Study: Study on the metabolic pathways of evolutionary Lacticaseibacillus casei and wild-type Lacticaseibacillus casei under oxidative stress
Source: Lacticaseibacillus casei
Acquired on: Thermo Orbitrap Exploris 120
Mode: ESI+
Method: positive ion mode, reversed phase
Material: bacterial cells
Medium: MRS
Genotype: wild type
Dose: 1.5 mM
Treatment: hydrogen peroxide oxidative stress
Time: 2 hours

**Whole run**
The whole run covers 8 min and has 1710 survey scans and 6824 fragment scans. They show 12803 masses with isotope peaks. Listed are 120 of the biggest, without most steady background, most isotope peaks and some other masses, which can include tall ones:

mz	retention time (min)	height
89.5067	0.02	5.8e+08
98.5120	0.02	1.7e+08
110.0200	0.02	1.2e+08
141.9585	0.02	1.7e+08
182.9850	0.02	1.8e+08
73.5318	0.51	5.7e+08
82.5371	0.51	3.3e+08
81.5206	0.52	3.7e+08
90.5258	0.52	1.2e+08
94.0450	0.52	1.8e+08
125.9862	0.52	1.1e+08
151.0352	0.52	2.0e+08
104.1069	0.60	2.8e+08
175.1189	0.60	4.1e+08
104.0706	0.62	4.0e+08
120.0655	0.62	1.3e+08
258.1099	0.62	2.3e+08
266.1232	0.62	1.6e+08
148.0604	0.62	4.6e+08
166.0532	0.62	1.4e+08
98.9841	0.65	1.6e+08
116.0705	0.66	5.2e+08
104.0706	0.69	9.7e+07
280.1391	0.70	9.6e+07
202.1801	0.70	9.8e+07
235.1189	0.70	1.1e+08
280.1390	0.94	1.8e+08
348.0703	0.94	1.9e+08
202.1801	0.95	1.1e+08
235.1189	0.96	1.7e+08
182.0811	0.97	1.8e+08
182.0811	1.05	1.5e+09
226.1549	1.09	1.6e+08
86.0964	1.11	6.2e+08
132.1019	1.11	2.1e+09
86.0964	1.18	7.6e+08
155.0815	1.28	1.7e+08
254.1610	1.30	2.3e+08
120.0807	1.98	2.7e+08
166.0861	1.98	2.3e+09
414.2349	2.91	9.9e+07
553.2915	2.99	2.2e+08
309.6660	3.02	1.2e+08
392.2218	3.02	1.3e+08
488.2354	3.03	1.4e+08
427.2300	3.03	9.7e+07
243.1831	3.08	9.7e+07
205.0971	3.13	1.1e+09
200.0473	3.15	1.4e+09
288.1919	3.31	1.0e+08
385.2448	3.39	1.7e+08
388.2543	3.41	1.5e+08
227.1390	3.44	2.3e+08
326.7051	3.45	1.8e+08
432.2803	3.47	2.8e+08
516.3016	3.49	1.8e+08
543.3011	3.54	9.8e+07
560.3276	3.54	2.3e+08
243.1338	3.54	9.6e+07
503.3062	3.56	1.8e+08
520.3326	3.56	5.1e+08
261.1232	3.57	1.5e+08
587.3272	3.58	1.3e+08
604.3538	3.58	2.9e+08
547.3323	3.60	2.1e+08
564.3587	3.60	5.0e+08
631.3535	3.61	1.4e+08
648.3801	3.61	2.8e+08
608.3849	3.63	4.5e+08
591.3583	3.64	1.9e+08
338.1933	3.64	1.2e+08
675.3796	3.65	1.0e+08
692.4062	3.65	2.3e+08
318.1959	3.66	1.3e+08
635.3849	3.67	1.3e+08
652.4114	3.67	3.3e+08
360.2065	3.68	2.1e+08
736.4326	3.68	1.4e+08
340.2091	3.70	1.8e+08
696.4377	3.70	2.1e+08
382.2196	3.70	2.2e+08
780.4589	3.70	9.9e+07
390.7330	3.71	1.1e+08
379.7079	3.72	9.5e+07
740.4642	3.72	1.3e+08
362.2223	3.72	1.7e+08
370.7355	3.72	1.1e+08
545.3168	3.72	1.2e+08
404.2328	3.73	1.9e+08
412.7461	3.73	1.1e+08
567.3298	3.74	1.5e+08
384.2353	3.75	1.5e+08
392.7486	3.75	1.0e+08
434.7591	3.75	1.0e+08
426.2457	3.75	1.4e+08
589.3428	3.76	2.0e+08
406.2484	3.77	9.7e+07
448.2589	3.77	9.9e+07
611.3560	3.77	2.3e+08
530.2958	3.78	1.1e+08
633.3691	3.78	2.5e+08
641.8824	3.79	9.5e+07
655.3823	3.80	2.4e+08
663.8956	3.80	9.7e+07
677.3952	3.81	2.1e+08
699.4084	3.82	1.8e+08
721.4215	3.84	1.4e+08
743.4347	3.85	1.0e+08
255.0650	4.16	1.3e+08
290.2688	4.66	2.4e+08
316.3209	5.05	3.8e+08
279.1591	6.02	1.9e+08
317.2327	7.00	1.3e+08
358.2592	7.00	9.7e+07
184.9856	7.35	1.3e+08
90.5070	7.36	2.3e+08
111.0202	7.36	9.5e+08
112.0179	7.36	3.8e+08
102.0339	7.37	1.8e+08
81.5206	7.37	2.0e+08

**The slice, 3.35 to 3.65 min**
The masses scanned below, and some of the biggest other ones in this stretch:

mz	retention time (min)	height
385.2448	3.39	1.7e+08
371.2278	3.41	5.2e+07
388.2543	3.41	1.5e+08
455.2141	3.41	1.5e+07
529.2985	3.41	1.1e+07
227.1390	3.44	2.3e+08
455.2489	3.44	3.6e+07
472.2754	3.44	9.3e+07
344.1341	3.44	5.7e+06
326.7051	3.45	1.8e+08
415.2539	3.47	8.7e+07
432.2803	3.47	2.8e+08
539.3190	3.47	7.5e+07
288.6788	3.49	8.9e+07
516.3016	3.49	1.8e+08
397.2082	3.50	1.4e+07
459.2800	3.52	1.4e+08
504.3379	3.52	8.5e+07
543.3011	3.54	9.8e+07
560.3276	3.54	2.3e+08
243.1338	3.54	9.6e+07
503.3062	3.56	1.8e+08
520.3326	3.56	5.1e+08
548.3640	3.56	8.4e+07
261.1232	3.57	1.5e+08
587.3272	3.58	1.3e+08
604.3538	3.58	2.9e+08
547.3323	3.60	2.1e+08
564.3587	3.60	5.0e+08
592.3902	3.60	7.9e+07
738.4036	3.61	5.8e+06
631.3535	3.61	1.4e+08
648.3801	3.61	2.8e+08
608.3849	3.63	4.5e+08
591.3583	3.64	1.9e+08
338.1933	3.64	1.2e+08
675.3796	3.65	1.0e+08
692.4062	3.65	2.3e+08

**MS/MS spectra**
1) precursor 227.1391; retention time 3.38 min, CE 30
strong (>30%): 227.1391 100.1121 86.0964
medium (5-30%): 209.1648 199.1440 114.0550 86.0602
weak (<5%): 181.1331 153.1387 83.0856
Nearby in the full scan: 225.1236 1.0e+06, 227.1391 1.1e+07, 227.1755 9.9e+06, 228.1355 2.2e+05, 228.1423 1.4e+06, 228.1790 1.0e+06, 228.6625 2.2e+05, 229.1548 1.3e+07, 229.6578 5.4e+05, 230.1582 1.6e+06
C11H19N2O3+; most likely C11H18N2O3 as [M+H]+. No structure assigned. (p = 0.73). Likely class: Carboxylic acids and derivatives. A better scan would help confirm this.
Assigned peaks:
  227.1391: C11H19N2O3+ (precursor)
  199.1440: C10H19N2O2+ loss of CO
  114.0550: C5H8NO2+
  100.1121: C6H14N+
  86.0964: C5H12N+
  86.0602: C4H8NO+

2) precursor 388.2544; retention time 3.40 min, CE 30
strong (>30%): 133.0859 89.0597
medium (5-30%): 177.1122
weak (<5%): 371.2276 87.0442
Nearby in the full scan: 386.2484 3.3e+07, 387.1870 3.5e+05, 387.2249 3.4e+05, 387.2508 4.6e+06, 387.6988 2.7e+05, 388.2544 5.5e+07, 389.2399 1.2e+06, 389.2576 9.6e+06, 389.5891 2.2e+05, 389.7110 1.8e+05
Octaethylene glycol, OCCOCCOCCOCCOCCOCCOCCOCCO; C16H34O9, [M+NH4]+. No standard was run. (p = 0.91). Likely class: Organooxygen compounds.
Ranked candidates for C16H34O9 [M+NH4]+:
  91% Octaethylene glycol, OCCOCCOCCOCCOCCOCCOCCOCCO
  9% something else
Assigned peaks:
  177.1122: C8H17O4+ (*CCOCCOCCOCCO)
  133.0859: C6H13O3+ (*CCOCCOCCO)
  89.0597: C4H9O2+ (*CCOCCO)

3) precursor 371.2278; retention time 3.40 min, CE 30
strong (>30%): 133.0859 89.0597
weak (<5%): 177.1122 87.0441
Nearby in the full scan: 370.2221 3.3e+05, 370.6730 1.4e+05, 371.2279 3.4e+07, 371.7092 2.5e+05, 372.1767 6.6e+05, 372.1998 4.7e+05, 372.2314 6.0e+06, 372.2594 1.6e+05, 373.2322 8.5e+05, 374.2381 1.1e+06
Elutes with scan 2, and together they fit one molecule, C16H34O9, as [M+NH4]+ there and [M+H]+ here. Octaethylene glycol, OCCOCCOCCOCCOCCOCCOCCOCCO; C16H34O9, [M+H]+. No standard was run. (p = 0.92). Likely class: Organooxygen compounds.
Ranked candidates for C16H34O9 [M+H]+:
  92% Octaethylene glycol, OCCOCCOCCOCCOCCOCCOCCOCCO
  8% something else
Assigned peaks:
  177.1122: C8H17O4+ (*CCOCCOCCOCCO)
  133.0859: C6H13O3+ (*CCOCCOCCO)
  89.0597: C4H9O2+ (*CCOCCO)

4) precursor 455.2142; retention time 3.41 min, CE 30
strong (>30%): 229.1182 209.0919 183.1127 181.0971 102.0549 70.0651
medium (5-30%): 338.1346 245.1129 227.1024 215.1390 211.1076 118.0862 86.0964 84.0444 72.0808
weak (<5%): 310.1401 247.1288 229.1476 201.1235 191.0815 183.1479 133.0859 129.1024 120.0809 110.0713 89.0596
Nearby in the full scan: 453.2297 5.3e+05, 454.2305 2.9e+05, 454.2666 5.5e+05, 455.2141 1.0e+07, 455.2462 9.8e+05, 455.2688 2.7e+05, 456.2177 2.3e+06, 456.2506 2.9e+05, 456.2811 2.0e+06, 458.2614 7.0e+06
C20H31N4O8+; most likely C20H30N4O8 as [M+H]+. No structure assigned. (p = 0.87).
Ranked candidates for C20H32N4O9 [M+H-H2O]+:
  10% CC(C)C(NC(=O)C(CCC(=O)O)NC(=O)C1CCCN1C(=O)C(N)CCC(=O)O)C(=O)O (in silico)
  90% something else
Assigned peaks:
  338.1346: C15H20N3O6+
  245.1129: C10H17N2O5+
  229.1182: C10H17N2O4+
  227.1024: C10H15N2O4+
  215.1390: C10H19N2O3+
  211.1076: C10H15N2O3+
  209.0919: C10H13N2O3+
  191.0815: C10H11N2O2+
  183.1127: C9H15N2O2+
  181.0971: C9H13N2O2+
  118.0862: C5H12NO2+
  102.0549: C4H8NO2+
  89.0596: C4H9O2+
  86.0964: C5H12N+
  84.0444: C4H6NO+
  72.0808: C4H10N+
  70.0651: C4H8N+

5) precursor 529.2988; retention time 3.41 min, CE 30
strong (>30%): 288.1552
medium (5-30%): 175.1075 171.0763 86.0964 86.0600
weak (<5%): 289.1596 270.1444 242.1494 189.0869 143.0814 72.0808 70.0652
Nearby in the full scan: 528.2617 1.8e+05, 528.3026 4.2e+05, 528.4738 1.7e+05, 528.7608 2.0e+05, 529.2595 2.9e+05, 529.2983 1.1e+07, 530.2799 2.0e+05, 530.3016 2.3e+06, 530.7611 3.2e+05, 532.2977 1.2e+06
Best ion formula, uncertain: C23H41N6O8+. (p = 0.73).
Assigned peaks:
  288.1552: C12H22N3O5+
  175.1075: C7H15N2O3+
  171.0763: C7H11N2O3+
  143.0814: C6H11N2O2+
  86.0964: C5H12N+
  86.0600: C4H8NO+
  70.0652: C4H8N+

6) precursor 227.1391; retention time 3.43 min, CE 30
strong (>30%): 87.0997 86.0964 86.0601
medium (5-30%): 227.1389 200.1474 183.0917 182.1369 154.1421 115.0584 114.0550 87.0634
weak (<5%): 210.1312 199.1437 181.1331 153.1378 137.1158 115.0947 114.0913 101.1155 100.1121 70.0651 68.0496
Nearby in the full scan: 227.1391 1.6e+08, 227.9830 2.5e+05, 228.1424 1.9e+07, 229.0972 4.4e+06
C11H19N2O3+; most likely C11H18N2O3 as [M+H]+. No structure assigned. (p = 0.97).
Ranked candidates for C11H18N2O3 [M+H]+:
  18% CC(C)CC1NC(=O)C2C(O)CCN2C1=O
  7% CC(C)CC1N=C(O)C2CCC(O)N2C1=O
  4% cyclo(2-Hydroxy-Pro-Leu), CC(C)CC1NC(=O)C2(O)CCCN2C1=O
  3% cyclo(L-Leu-L-4-Hyp), CC(C)CC1NC(=O)C2CC(O)CN2C1=O
  68% something else
Assigned peaks:
  227.1389: C11H19N2O3+ (precursor)
  114.0550: C5H8NO2+
  86.0964: C5H12N+
  86.0601: C4H8NO+

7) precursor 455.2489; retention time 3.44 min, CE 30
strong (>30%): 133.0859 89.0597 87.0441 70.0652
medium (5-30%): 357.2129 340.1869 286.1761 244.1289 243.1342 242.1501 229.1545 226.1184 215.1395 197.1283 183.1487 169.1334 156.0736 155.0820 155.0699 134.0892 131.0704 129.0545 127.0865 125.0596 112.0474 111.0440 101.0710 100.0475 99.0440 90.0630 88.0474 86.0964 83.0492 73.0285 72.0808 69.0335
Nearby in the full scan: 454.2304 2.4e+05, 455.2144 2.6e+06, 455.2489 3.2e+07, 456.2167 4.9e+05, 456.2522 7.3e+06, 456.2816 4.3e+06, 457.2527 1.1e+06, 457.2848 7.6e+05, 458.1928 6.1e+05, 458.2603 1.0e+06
Fragments with one fitting formula: 169.1334 C9H17N2O+, 155.0699 C8H11O3+, 133.0859 C6H13O3+, 131.0704 C6H11O3+, 129.0545 C6H9O3+, 127.0865 C6H11N2O+, 125.0596 C7H9O2+, 111.0440 C6H7O2+, 101.0710 C4H9N2O+, 99.0440 C5H7O2+, 89.0597 C4H9O2+, 87.0441 C4H7O2+, 86.0964 C5H12N+, 83.0492 C5H7O+, 73.0285 C3H5O2+, 72.0808 C4H10N+, 70.0652 C4H8N+, 69.0335 C4H5O+.

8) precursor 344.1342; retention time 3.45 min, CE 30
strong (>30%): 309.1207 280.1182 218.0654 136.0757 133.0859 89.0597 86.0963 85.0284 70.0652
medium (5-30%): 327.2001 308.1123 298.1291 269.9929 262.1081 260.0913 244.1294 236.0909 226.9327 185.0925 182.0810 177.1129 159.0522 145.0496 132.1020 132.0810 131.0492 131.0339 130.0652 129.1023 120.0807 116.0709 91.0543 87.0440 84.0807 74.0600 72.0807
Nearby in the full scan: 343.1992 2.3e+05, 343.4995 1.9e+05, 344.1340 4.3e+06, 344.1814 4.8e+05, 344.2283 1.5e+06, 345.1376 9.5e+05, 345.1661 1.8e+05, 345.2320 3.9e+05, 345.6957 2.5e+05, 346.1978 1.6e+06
Ion formula C15H22NO8+; adduct and structure open. (p = 0.96). Likely class: Carboxylic acids and derivatives.
Assigned peaks:
  309.1207: C15H19NO6+•
  308.1123: C15H18NO6+ loss of 2 H2O
  298.1291: C14H20NO6+ loss of CH2O2
  280.1182: C14H18NO5+ loss of CH2O2 + H2O
  262.1081: C14H16NO4+
  260.0913: C14H14NO4+
  236.0909: C12H14NO4+
  218.0654: C8H12NO6+
  182.0810: C9H12NO3+
  177.1129: C8H17O4+
  145.0496: C6H9O4+
  136.0757: C8H10NO+
  133.0859: C6H13O3+
  132.1020: C6H14NO2+
  132.0810: C9H10N+
  131.0492: C9H7O+
  131.0339: C5H7O4+
  130.0652: C9H8N+
  120.0807: C8H10N+
  116.0709: C5H10NO2+
  91.0543: C7H7+
  89.0597: C4H9O2+
  87.0440: C4H7O2+
  86.0963: C5H12N+
  85.0284: C4H5O2+
  84.0807: C5H10N+
  74.0600: C3H8NO+
  72.0807: C4H10N+
  70.0652: C4H8N+

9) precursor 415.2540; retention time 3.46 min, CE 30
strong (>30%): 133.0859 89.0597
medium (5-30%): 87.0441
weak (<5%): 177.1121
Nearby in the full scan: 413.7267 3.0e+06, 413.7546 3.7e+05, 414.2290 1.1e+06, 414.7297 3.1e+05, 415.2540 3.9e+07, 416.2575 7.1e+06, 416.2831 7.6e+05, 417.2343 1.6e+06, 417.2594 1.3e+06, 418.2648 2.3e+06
Nonaethylene glycol, OCCOCCOCCOCCOCCOCCOCCOCCOCCO; C18H38O10, [M+H]+. No standard was run. (p = 0.92). Likely class: Organooxygen compounds.
Ranked candidates for C18H38O10 [M+H]+:
  92% Nonaethylene glycol, OCCOCCOCCOCCOCCOCCOCCOCCOCCO
  8% something else
Assigned peaks:
  177.1121: C8H17O4+ (*CCOCCOCCOCCO)
  133.0859: C6H13O3+ (*CCOCCOCCO)
  89.0597: C4H9O2+ (*CCOCCO)
  87.0441: C4H7O2+

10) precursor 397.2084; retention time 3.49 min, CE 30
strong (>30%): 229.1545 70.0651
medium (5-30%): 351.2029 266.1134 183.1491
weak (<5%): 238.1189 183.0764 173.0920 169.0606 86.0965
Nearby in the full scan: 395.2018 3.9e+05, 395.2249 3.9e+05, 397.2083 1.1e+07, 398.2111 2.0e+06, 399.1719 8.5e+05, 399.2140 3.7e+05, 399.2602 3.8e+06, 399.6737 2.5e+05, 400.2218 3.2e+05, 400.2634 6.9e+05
C18H29N4O6+; most likely C18H28N4O6 as [M+H]+. No structure assigned. (p = 0.91).
Ranked candidates for C18H28N4O6 [M+H]+:
  11% CCC(C)C(NC(=O)C1CCCN1C(=O)CNC(=O)C1CCC(=O)N1)C(=O)O (in silico)
  3% CC(C)CC(NC(=O)C1CCCN1C(=O)CNC(=O)C1CCC(=O)N1)C(=O)O (in silico)
  86% something else
Assigned peaks:
  351.2029: C17H27N4O4+ loss of CH2O2
  266.1134: C12H16N3O4+
  229.1545: C11H21N2O3+
  183.1491: C10H19N2O+
  70.0651: C4H8N+

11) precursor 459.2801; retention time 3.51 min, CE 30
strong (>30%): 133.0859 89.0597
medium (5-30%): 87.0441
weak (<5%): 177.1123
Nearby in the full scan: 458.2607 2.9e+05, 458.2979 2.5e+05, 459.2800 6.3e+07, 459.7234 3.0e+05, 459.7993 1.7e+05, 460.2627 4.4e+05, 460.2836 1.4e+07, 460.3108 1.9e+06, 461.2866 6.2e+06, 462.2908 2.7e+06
decaethylene glycol, OCCOCCOCCOCCOCCOCCOCCOCCOCCOCCO; C20H42O11, [M+H]+. No standard was run. (p = 0.92).
Ranked candidates for C20H42O11 [M+H]+:
  92% decaethylene glycol, OCCOCCOCCOCCOCCOCCOCCOCCOCCOCCO
  8% something else
Assigned peaks:
  177.1123: C8H17O4+ (*CCOCCOCCOCCO)
  133.0859: C6H13O3+ (*CCOCCOCCO)
  89.0597: C4H9O2+ (*CCOCCO)
  87.0441: C4H7O2+

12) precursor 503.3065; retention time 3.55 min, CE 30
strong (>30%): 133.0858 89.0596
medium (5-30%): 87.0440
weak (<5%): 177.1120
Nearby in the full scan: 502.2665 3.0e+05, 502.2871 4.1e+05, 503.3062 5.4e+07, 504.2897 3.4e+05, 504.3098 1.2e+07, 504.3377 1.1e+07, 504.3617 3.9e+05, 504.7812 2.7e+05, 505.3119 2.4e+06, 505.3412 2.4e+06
[M+H]+ of undecaethylene glycol (C22H46O12); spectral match. OCCOCCOCCOCCOCCOCCOCCOCCOCCOCCOCCO.
Assigned peaks:
  177.1120: C8H17O4+ (*CCOCCOCCOCCO)
  133.0858: C6H13O3+ (*CCOCCOCCO)
  89.0596: C4H9O2+ (*CCOCCO)
  87.0440: C4H7O2+

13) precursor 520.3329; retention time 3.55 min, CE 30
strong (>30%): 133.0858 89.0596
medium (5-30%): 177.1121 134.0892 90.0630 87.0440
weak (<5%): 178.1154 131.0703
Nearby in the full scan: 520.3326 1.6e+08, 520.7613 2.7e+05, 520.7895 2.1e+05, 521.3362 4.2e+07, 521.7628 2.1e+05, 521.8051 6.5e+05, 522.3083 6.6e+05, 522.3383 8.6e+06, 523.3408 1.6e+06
Appears at about the same time as scan 12, and together they fit one molecule, C22H46O12, as [M+H]+ there and [M+NH4]+ here. C22H46O12, seen as [M+NH4]+. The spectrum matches undecaethylene glycol, OCCOCCOCCOCCOCCOCCOCCOCCOCCOCCOCCO (MSI level 2).
Assigned peaks:
  177.1121: C8H17O4+ (*CCOCCOCCOCCO)
  133.0858: C6H13O3+ (*CCOCCOCCO)
  131.0703: C6H11O3+
  89.0596: C4H9O2+ (*CCOCCO)
  87.0440: C4H7O2+

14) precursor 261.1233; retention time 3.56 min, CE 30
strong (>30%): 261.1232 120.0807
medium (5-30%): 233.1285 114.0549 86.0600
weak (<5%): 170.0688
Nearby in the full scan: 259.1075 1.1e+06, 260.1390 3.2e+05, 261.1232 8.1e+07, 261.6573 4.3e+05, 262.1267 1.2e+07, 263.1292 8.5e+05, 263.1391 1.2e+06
Formula C14H16N2O3, ion [M+H]+. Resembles cyclo(Phe-4-Hyp) (O=C1NC(Cc2ccccc2)C(=O)N2CC(O)CC12) but not peak for peak; possibly an isomer. The spectrum does not separate it from cyclo(-L-Phe-D-6-Hyp) (O=C1C(Cc2ccccc2)NC(=O)C2(O)CCCN12).
Assigned peaks:
  261.1232: C14H17N2O3+ (precursor)
  233.1285: C13H17N2O2+ loss of CO
  120.0807: C8H10N+
  114.0549: C5H8NO2+

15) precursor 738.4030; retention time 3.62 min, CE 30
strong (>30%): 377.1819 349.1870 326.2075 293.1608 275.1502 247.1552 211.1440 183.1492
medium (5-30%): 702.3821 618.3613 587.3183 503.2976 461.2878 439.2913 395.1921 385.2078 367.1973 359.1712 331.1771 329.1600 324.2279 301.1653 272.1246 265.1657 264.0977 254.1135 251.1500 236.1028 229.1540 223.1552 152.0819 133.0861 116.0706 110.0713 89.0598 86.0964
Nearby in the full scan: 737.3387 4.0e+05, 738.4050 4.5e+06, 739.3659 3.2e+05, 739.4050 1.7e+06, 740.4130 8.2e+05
C34H56N7O11+; most likely C34H55N7O11 as [M+H]+. No structure assigned. (p = 0.72).
Ranked candidates for C34H55N7O11 [M+H]+:
  13% CC(C)CC(NC(=O)C1CCCN1C(=O)C(CC(C)C)NC(=O)C(Cc1cnc[nH]1)NCC(=O)C(O)C(O)C(O)CO)C(=O)N1CCCC1C(=O)O (in silico)
  87% something else
Assigned peaks:
  702.3821: C34H52N7O9+ loss of 2 H2O
  461.2878: C23H37N6O4+
  377.1819: C18H25N4O5+
  367.1973: C17H27N4O5+
  359.1712: C18H23N4O4+
  349.1870: C17H25N4O4+
  331.1771: C17H23N4O3+
  326.2075: C16H28N3O4+
  324.2279: C17H30N3O3+
  293.1608: C14H21N4O3+
  275.1502: C14H19N4O2+
  265.1657: C13H21N4O2+
  264.0977: C12H14N3O4+
  254.1135: C11H16N3O4+
  251.1500: C12H19N4O2+
  247.1552: C13H19N4O+
  236.1028: C11H14N3O3+
  229.1540: C11H21N2O3+
  223.1552: C11H19N4O+
  211.1440: C11H19N2O2+
  183.1492: C10H19N2O+
  152.0819: C7H10N3O+
  133.0861: C6H13O3+
  116.0706: C5H10NO2+
  110.0713: C5H8N3+
  89.0598: C4H9O2+
  86.0964: C5H12N+

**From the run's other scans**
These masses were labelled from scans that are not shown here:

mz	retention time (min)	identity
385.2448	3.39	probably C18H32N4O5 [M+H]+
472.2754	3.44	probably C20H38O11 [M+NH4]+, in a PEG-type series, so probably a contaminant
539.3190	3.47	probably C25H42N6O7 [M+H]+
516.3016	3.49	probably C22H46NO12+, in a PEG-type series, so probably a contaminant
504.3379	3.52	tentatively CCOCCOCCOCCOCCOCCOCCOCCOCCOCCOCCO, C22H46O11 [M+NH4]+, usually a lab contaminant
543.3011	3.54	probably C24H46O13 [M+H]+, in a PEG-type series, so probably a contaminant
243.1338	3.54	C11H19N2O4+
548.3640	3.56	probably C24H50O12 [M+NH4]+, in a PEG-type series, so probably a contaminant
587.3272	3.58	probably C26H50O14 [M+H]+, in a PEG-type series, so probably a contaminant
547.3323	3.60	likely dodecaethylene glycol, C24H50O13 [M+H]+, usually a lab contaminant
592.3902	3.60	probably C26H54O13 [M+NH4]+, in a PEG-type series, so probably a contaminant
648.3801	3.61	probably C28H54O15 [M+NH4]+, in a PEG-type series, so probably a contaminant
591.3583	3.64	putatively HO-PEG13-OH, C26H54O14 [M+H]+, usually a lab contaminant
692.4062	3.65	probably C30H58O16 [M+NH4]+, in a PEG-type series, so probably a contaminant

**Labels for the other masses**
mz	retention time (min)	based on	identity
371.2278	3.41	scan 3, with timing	probably [M+H]+ of the molecule that gives 388.2543 (Octaethylene glycol), usually a lab contaminant
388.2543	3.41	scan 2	Octaethylene glycol, C16H34O9 [M+NH4]+, usually a lab contaminant
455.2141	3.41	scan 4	probably C20H30N4O8 [M+H]+
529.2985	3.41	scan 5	tentatively C23H41N6O8+
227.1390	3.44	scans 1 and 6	probably C11H18N2O3 [M+H]+
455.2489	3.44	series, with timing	probably [M+H]+ of the molecule that gives 472.2754 (C20H38O11), in a PEG-type series, so probably a contaminant
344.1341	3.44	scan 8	C15H22NO8+
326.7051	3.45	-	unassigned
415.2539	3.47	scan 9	Nonaethylene glycol, C18H38O10 [M+H]+, usually a lab contaminant
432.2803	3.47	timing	probably [M+NH4]+ of the molecule that gives 415.2539 (Nonaethylene glycol), usually a lab contaminant
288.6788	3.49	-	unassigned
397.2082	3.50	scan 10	probably C18H28N4O6 [M+H]+
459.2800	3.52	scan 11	decaethylene glycol, C20H42O11 [M+H]+, usually a lab contaminant
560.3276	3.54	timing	probably [M+NH4]+ of the molecule that gives 543.3011 (C24H46O13), in a PEG-type series, so probably a contaminant
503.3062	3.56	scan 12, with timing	probably [M+H]+ of the molecule that gives 520.3326 (putatively undecaethylene glycol), usually a lab contaminant
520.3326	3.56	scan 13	putatively undecaethylene glycol, C22H46O12 [M+NH4]+, usually a lab contaminant
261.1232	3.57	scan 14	tentatively cyclo(Phe-4-Hyp) or an isomer, C14H16N2O3 [M+H]+
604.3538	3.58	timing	probably [M+NH4]+ of the molecule that gives 587.3272 (C26H50O14), in a PEG-type series, so probably a contaminant
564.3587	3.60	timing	probably [M+NH4]+ of the molecule that gives 547.3323 (likely dodecaethylene glycol), usually a lab contaminant
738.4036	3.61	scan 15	probably C34H55N7O11 [M+H]+
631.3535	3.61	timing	probably [M+H]+ of the molecule that gives 648.3801 (C28H54O15), in a PEG-type series, so probably a contaminant
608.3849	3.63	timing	probably [M+NH4]+ of the molecule that gives 591.3583 (putatively HO-PEG13-OH), usually a lab contaminant
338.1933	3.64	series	likely a PEG-type polymer or detergent, in a series with steps of C2H4O
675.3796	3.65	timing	probably [M+H]+ of the molecule that gives 692.4062 (C30H58O16), in a PEG-type series, so probably a contaminant

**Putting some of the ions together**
- At 3.41 min, 2 masses probably come from one molecule, Octaethylene glycol (C16H34O9), usually a lab contaminant: 388.2543 [M+NH4]+ and 371.2278 [M+H]+.
- At 3.44 min, 2 masses probably come from one molecule, C20H38O11, in a PEG-type series, so probably a contaminant: 472.2754 [M+NH4]+ and 455.2489 [M+H]+.
- At 3.47 min, 2 masses probably come from one molecule, Nonaethylene glycol (C18H38O10), usually a lab contaminant: 415.2539 [M+H]+ and 432.2803 [M+NH4]+.
- At 3.54 min, 2 masses probably come from one molecule, C24H46O13, in a PEG-type series, so probably a contaminant: 543.3011 [M+H]+ and 560.3276 [M+NH4]+.
- At 3.56 min, 2 masses probably come from one molecule, putatively undecaethylene glycol (C22H46O12), usually a lab contaminant: 520.3326 [M+NH4]+ and 503.3062 [M+H]+.
- At 3.58 min, 2 masses probably come from one molecule, C26H50O14, in a PEG-type series, so probably a contaminant: 587.3272 [M+H]+ and 604.3538 [M+NH4]+.
- At 3.60 min, 2 masses probably come from one molecule, likely dodecaethylene glycol (C24H50O13), usually a lab contaminant: 547.3323 [M+H]+ and 564.3587 [M+NH4]+.
- At 3.61 min, 2 masses probably come from one molecule, C28H54O15, in a PEG-type series, so probably a contaminant: 648.3801 [M+NH4]+ and 631.3535 [M+H]+.
- At 3.64 min, 2 masses probably come from one molecule, putatively HO-PEG13-OH (C26H54O14), usually a lab contaminant: 591.3583 [M+H]+ and 608.3849 [M+NH4]+.
- At 3.65 min, 2 masses probably come from one molecule, C30H58O16, in a PEG-type series, so probably a contaminant: 692.4062 [M+NH4]+ and 675.3796 [M+H]+.